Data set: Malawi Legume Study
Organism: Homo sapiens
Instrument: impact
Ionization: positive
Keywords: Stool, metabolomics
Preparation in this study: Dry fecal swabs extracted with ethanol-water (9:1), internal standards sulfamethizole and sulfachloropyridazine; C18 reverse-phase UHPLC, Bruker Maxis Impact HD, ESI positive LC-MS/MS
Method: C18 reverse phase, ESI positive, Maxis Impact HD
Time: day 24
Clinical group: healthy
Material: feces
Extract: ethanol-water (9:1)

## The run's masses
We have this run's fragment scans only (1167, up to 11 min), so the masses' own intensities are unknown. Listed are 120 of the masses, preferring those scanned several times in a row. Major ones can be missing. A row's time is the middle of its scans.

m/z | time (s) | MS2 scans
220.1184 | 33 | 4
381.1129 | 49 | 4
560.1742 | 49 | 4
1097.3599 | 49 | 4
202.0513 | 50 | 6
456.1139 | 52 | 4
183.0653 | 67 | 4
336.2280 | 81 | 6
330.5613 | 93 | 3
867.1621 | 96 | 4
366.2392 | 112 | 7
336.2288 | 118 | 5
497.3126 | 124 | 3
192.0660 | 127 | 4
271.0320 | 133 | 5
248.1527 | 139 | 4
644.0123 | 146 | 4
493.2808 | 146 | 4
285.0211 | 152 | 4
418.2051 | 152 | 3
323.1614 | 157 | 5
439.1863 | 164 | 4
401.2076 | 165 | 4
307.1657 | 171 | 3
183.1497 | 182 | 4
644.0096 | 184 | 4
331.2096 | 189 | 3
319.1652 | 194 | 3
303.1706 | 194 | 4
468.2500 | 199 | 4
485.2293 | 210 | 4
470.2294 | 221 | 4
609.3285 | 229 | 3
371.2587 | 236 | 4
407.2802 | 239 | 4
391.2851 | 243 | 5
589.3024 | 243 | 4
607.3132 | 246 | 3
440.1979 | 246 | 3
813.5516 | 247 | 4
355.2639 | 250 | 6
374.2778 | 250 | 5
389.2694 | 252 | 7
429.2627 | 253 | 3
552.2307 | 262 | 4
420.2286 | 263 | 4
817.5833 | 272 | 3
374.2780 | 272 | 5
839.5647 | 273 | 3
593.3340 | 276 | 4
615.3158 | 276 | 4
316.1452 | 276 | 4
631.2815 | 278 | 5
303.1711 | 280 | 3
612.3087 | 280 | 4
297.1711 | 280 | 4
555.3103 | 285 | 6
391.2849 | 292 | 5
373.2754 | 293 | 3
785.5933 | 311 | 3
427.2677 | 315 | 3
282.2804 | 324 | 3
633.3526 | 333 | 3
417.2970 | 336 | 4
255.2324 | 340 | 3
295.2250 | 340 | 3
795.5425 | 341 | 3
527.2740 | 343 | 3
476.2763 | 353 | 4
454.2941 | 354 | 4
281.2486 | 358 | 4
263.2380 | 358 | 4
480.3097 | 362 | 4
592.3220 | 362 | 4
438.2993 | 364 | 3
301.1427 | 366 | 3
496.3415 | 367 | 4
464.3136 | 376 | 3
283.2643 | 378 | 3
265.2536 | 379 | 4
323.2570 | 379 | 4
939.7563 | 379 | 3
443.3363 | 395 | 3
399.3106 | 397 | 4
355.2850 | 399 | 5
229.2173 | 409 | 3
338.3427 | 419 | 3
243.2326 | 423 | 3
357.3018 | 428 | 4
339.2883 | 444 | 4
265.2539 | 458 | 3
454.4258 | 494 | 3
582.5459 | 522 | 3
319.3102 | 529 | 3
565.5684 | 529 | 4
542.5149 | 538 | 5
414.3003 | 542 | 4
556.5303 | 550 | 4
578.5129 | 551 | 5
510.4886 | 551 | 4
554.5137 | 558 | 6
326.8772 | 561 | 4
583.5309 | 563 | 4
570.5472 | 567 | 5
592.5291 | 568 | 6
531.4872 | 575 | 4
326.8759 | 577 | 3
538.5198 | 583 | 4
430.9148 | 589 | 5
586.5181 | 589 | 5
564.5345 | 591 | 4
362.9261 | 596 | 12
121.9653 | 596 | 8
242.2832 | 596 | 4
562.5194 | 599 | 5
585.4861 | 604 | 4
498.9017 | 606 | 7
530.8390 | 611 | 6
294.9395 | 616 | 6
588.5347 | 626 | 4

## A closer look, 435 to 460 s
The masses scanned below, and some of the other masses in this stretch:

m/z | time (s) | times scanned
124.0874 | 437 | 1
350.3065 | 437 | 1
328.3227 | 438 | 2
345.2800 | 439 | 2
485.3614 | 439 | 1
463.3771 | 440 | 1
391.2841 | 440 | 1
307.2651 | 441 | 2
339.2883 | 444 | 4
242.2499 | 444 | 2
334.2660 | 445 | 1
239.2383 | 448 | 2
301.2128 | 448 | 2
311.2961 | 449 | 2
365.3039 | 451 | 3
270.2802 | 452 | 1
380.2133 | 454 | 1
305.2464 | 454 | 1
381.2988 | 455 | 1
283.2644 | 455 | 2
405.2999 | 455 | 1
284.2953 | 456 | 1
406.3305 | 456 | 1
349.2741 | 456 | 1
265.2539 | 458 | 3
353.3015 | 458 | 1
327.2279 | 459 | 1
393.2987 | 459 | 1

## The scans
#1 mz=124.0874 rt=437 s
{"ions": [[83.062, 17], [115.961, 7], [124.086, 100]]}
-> Composition C6H10N3+; not identified further. This scan alone may not settle the call.

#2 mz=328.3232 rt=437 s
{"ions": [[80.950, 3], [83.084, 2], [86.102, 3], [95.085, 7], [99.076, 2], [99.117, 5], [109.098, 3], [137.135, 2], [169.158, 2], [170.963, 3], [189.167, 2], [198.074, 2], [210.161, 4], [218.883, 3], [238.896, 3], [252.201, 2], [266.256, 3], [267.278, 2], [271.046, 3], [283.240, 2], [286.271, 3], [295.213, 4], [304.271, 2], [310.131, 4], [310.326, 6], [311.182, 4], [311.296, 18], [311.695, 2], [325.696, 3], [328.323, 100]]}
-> Best ion formula, uncertain: C20H42NO2+.

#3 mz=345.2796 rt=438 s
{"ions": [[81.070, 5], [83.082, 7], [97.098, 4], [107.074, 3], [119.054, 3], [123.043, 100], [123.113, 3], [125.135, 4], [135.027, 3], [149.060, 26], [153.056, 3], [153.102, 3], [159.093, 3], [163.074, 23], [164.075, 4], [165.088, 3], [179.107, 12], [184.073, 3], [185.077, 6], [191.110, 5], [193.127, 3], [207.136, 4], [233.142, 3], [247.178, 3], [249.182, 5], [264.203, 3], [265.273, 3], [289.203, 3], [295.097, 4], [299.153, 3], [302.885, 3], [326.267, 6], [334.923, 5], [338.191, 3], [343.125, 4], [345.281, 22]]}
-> Best ion formula, uncertain: C23H37O2+.
Structure candidates for C23H36O2 [M+H]+, most likely first:
5-[(9E,12E)-heptadeca-9,12-dienyl]benzene-1,3-diol, CCCCC=CCC=CCCCCCCCCc1cc(O)cc(O)c1 0.08
4-[(10Z,13Z)-heptadeca-10,13-dienyl]benzene-1,2-diol, CCCC=CCC=CCCCCCCCCCc1ccc(O)c(O)c1 0.05
5-heptadeca-7,12-dienylbenzene-1,3-diol, CCCCC=CCCCC=CCCCCCCc1cc(O)cc(O)c1 0.05
5-((8Z,11Z)-heptadeca-8,11-dien-1-yl)resorcinol, CCCCCC=CCC=CCCCCCCCc1cc(O)cc(O)c1 0.04
4-[(11E,14E)-heptadeca-11,14-dienyl]benzene-1,2-diol, CCC=CCC=CCCCCCCCCCCc1ccc(O)c(O)c1 0.04
none of these 0.74
Peak assignments:
m/z 81.070 C6H9+
m/z 123.043 C7H7O2+
m/z 149.060 C9H9O2+
m/z 163.074 C10H11O2+
m/z 179.107 C11H15O2+
m/z 345.281 precursor

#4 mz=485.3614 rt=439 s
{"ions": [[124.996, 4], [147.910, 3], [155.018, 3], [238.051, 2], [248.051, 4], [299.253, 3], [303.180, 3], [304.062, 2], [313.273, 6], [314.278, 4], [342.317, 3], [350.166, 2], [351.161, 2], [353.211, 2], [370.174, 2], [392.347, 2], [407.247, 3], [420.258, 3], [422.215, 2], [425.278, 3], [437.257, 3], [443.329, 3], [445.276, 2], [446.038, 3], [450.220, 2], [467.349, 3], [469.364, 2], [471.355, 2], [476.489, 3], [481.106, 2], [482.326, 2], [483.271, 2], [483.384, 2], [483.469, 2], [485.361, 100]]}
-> Best ion formula, uncertain: C31H49O4+. This scan alone may not settle the call.

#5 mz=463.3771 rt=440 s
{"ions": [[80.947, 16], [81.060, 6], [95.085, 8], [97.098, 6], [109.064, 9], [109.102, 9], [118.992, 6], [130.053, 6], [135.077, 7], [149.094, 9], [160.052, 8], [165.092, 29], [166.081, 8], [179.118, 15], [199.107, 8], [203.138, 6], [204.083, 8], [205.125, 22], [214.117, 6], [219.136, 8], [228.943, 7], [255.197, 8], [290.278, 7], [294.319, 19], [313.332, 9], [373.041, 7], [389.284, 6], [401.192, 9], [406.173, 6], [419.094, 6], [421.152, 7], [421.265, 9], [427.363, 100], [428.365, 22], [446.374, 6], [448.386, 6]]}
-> Best ion formula, uncertain: C29H51O4+.

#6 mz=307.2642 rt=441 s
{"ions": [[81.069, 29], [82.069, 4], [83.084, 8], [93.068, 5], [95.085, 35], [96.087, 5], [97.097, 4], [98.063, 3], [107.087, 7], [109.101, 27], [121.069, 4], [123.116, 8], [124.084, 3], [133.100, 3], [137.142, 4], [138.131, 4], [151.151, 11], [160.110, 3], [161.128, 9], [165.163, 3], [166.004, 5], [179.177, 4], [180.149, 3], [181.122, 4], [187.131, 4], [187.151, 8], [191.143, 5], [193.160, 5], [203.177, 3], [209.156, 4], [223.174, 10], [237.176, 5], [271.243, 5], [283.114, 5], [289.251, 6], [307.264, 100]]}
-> C20H35O2+; most likely C20H34O2 as [M+H]+. No structure assigned.
Peak assignments:
m/z 81.069 C6H9+
m/z 95.085 C7H11+
m/z 109.101 C8H13+
m/z 123.116 C9H15+
m/z 133.100 C10H13+
m/z 165.163 C12H21+
m/z 181.122 C11H17O2+
m/z 191.143 C13H19O+
m/z 193.160 C13H21O+
m/z 271.243 C20H31+ (2 H2O lost)
m/z 289.251 C20H33O+ (H2O lost)
m/z 307.264 precursor

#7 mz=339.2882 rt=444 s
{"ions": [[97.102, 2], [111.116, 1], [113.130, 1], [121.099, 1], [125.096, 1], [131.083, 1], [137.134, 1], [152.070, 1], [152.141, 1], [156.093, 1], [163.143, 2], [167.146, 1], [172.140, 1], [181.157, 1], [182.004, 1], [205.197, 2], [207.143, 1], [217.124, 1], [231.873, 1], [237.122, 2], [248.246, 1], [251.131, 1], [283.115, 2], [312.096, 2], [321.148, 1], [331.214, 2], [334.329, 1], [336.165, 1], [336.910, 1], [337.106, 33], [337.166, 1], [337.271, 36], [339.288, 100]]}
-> Best ion formula, uncertain: C21H39O3+. This scan alone may not settle the call.

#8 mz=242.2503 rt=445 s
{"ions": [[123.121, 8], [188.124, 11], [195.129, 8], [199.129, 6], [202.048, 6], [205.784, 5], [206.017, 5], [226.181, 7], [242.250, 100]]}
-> Best ion formula, uncertain: C15H32NO+. This scan alone may not settle the call.

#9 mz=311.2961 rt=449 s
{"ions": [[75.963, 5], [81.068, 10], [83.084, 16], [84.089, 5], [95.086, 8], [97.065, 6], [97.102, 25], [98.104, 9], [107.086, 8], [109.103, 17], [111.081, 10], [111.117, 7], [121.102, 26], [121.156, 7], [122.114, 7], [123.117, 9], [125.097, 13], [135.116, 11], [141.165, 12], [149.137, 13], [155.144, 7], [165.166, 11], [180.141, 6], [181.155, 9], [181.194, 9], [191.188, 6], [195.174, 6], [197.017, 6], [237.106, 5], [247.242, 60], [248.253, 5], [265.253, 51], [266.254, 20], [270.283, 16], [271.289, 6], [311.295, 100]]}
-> Probably FA 18:1 ethyl ester, C20H38O2, as [M+H]+. This scan alone may not settle the call.
Peak assignments:
m/z 83.084 C6H11+
m/z 95.086 C7H11+
m/z 97.065 C6H9O+
m/z 97.102 C7H13+
m/z 107.086 C8H11+
m/z 109.103 C8H13+
m/z 111.081 C7H11O+
m/z 111.117 C8H15+
m/z 121.102 C9H13+
m/z 123.117 C9H15+
m/z 125.097 C8H13O+
m/z 135.116 C10H15+
m/z 141.165 C10H21+
m/z 155.144 C10H19O+
m/z 181.194 C13H25+
m/z 195.174 C13H23O+
m/z 247.242 C18H31+
m/z 265.253 C18H33O+ (C2H6O lost)
m/z 311.295 precursor

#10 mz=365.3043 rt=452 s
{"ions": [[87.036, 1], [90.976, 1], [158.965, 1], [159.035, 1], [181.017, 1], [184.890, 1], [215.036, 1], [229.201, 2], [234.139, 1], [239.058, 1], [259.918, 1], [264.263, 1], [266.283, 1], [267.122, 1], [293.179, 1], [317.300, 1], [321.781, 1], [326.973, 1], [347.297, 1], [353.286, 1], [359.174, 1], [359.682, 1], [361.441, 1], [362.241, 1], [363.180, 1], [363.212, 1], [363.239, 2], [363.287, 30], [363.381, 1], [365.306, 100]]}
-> Best ion formula, uncertain: C23H41O3+. This scan alone may not settle the call.

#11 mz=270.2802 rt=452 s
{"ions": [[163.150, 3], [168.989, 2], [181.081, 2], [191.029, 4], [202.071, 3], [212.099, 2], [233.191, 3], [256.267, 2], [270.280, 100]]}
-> Best ion formula, uncertain: C17H36NO+. This scan alone may not settle the call.

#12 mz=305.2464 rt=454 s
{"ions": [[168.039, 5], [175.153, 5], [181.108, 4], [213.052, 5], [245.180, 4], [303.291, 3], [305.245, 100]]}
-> Best ion formula, uncertain: C20H33O2+. This scan alone may not settle the call.

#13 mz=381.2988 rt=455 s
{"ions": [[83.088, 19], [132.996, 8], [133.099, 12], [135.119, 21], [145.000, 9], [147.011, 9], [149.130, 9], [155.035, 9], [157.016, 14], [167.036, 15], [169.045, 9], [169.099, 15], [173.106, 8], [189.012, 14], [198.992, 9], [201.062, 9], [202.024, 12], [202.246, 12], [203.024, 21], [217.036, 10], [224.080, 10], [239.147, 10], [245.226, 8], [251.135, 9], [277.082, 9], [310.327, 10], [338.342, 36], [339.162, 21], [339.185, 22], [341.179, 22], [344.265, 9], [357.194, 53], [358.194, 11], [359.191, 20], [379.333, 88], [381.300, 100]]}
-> Best ion formula, uncertain: C23H41O4+. This scan alone may not settle the call. Some main peaks are unassigned, so the spectrum may be mixed.

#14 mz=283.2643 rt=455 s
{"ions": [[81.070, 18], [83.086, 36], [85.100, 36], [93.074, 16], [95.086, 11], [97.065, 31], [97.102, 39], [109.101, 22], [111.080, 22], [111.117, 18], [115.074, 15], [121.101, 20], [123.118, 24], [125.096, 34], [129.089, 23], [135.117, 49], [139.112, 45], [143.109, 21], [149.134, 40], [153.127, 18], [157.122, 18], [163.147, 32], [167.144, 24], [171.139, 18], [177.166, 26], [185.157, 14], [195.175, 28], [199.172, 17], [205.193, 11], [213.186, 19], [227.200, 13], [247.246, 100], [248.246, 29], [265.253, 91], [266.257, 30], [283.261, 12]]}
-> Composition C18H35O2+; not identified further.
Peak assignments:
m/z 81.070 C6H9+
m/z 83.086 C6H11+
m/z 95.086 C7H11+
m/z 97.065 C6H9O+
m/z 97.102 C7H13+
m/z 109.101 C8H13+
m/z 111.080 C7H11O+
m/z 111.117 C8H15+
m/z 115.074 C6H11O2+
m/z 121.101 C9H13+
m/z 123.118 C9H15+
m/z 125.096 C8H13O+
m/z 135.117 C10H15+
m/z 139.112 C9H15O+
m/z 149.134 C11H17+
m/z 153.127 C10H17O+
m/z 157.122 C9H17O2+
m/z 167.144 C11H19O+
m/z 171.139 C10H19O2+
m/z 195.175 C13H23O+ (C5H12O lost)
m/z 205.193 C15H25+
m/z 213.186 C13H25O2+ (C5H10 lost)
m/z 227.200 C14H27O2+ (C4H8 lost)
m/z 265.253 C18H33O+ (H2O lost)
m/z 283.261 precursor

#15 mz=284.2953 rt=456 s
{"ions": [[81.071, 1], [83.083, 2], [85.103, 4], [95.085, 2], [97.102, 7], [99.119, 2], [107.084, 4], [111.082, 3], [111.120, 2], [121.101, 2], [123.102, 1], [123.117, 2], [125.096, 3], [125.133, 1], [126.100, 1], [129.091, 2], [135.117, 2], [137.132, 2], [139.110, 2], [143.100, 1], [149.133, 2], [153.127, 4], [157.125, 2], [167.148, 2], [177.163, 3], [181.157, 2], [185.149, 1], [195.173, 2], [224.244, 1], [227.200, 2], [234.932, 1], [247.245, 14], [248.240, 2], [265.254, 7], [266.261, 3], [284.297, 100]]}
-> Best ion formula, uncertain: C18H38NO+.

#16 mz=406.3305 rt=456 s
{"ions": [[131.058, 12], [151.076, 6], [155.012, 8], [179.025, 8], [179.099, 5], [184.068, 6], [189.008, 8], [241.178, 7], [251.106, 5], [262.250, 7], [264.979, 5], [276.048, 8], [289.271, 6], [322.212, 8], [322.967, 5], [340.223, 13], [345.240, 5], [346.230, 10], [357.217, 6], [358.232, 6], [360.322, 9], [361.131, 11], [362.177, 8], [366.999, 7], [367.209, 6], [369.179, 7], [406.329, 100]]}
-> Best ion formula, uncertain: C25H44NO3+. This scan alone may not settle the call.

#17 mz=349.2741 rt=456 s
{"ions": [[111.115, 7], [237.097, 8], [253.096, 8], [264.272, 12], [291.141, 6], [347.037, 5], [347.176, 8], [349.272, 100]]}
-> Best ion formula, uncertain: C22H37O3+. This scan alone may not settle the call.

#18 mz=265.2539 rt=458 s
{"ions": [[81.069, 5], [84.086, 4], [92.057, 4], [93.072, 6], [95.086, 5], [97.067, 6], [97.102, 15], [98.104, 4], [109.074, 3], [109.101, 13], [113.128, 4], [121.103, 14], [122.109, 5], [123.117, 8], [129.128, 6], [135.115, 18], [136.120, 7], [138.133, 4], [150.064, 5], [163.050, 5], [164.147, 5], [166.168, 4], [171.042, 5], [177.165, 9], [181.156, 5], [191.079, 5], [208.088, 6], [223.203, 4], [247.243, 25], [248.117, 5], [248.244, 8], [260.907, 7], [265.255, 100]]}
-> Composition C18H33O+; not identified further.

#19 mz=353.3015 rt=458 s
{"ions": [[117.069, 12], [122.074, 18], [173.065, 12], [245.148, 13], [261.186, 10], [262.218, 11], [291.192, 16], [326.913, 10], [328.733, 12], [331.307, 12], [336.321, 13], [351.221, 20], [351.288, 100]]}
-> Best ion formula, uncertain: C22H41O3+. This scan alone may not settle the call.

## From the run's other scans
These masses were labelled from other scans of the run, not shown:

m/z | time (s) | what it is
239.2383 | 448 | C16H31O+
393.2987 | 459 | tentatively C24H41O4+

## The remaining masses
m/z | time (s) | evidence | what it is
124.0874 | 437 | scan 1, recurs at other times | probably C6H10N3+ (perhaps background, or a peak's tail)
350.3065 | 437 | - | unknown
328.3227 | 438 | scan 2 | tentatively C20H42NO2+
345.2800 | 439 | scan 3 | tentatively C23H37O2+
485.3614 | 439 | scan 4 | tentatively C31H49O4+
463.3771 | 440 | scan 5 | tentatively C29H51O4+
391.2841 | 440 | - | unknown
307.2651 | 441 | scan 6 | probably C20H34O2 [M+H]+
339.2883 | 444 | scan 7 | tentatively C21H39O3+
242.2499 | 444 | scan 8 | tentatively C15H32NO+
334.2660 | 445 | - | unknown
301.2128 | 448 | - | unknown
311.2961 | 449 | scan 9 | likely FA 18:1 ethyl ester, C20H38O2 [M+H]+
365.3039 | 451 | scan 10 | tentatively C23H41O3+
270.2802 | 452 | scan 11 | tentatively C17H36NO+
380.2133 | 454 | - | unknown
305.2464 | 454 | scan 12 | tentatively C20H33O2+
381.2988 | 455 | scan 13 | tentatively C23H41O4+ (the spectrum may be mixed)
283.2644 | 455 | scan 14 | C18H35O2+
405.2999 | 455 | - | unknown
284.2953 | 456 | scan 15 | tentatively C18H38NO+
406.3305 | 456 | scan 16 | tentatively C25H44NO3+
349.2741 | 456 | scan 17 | tentatively C22H37O3+
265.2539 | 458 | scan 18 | probably C18H33O+
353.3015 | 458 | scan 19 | tentatively C22H41O3+
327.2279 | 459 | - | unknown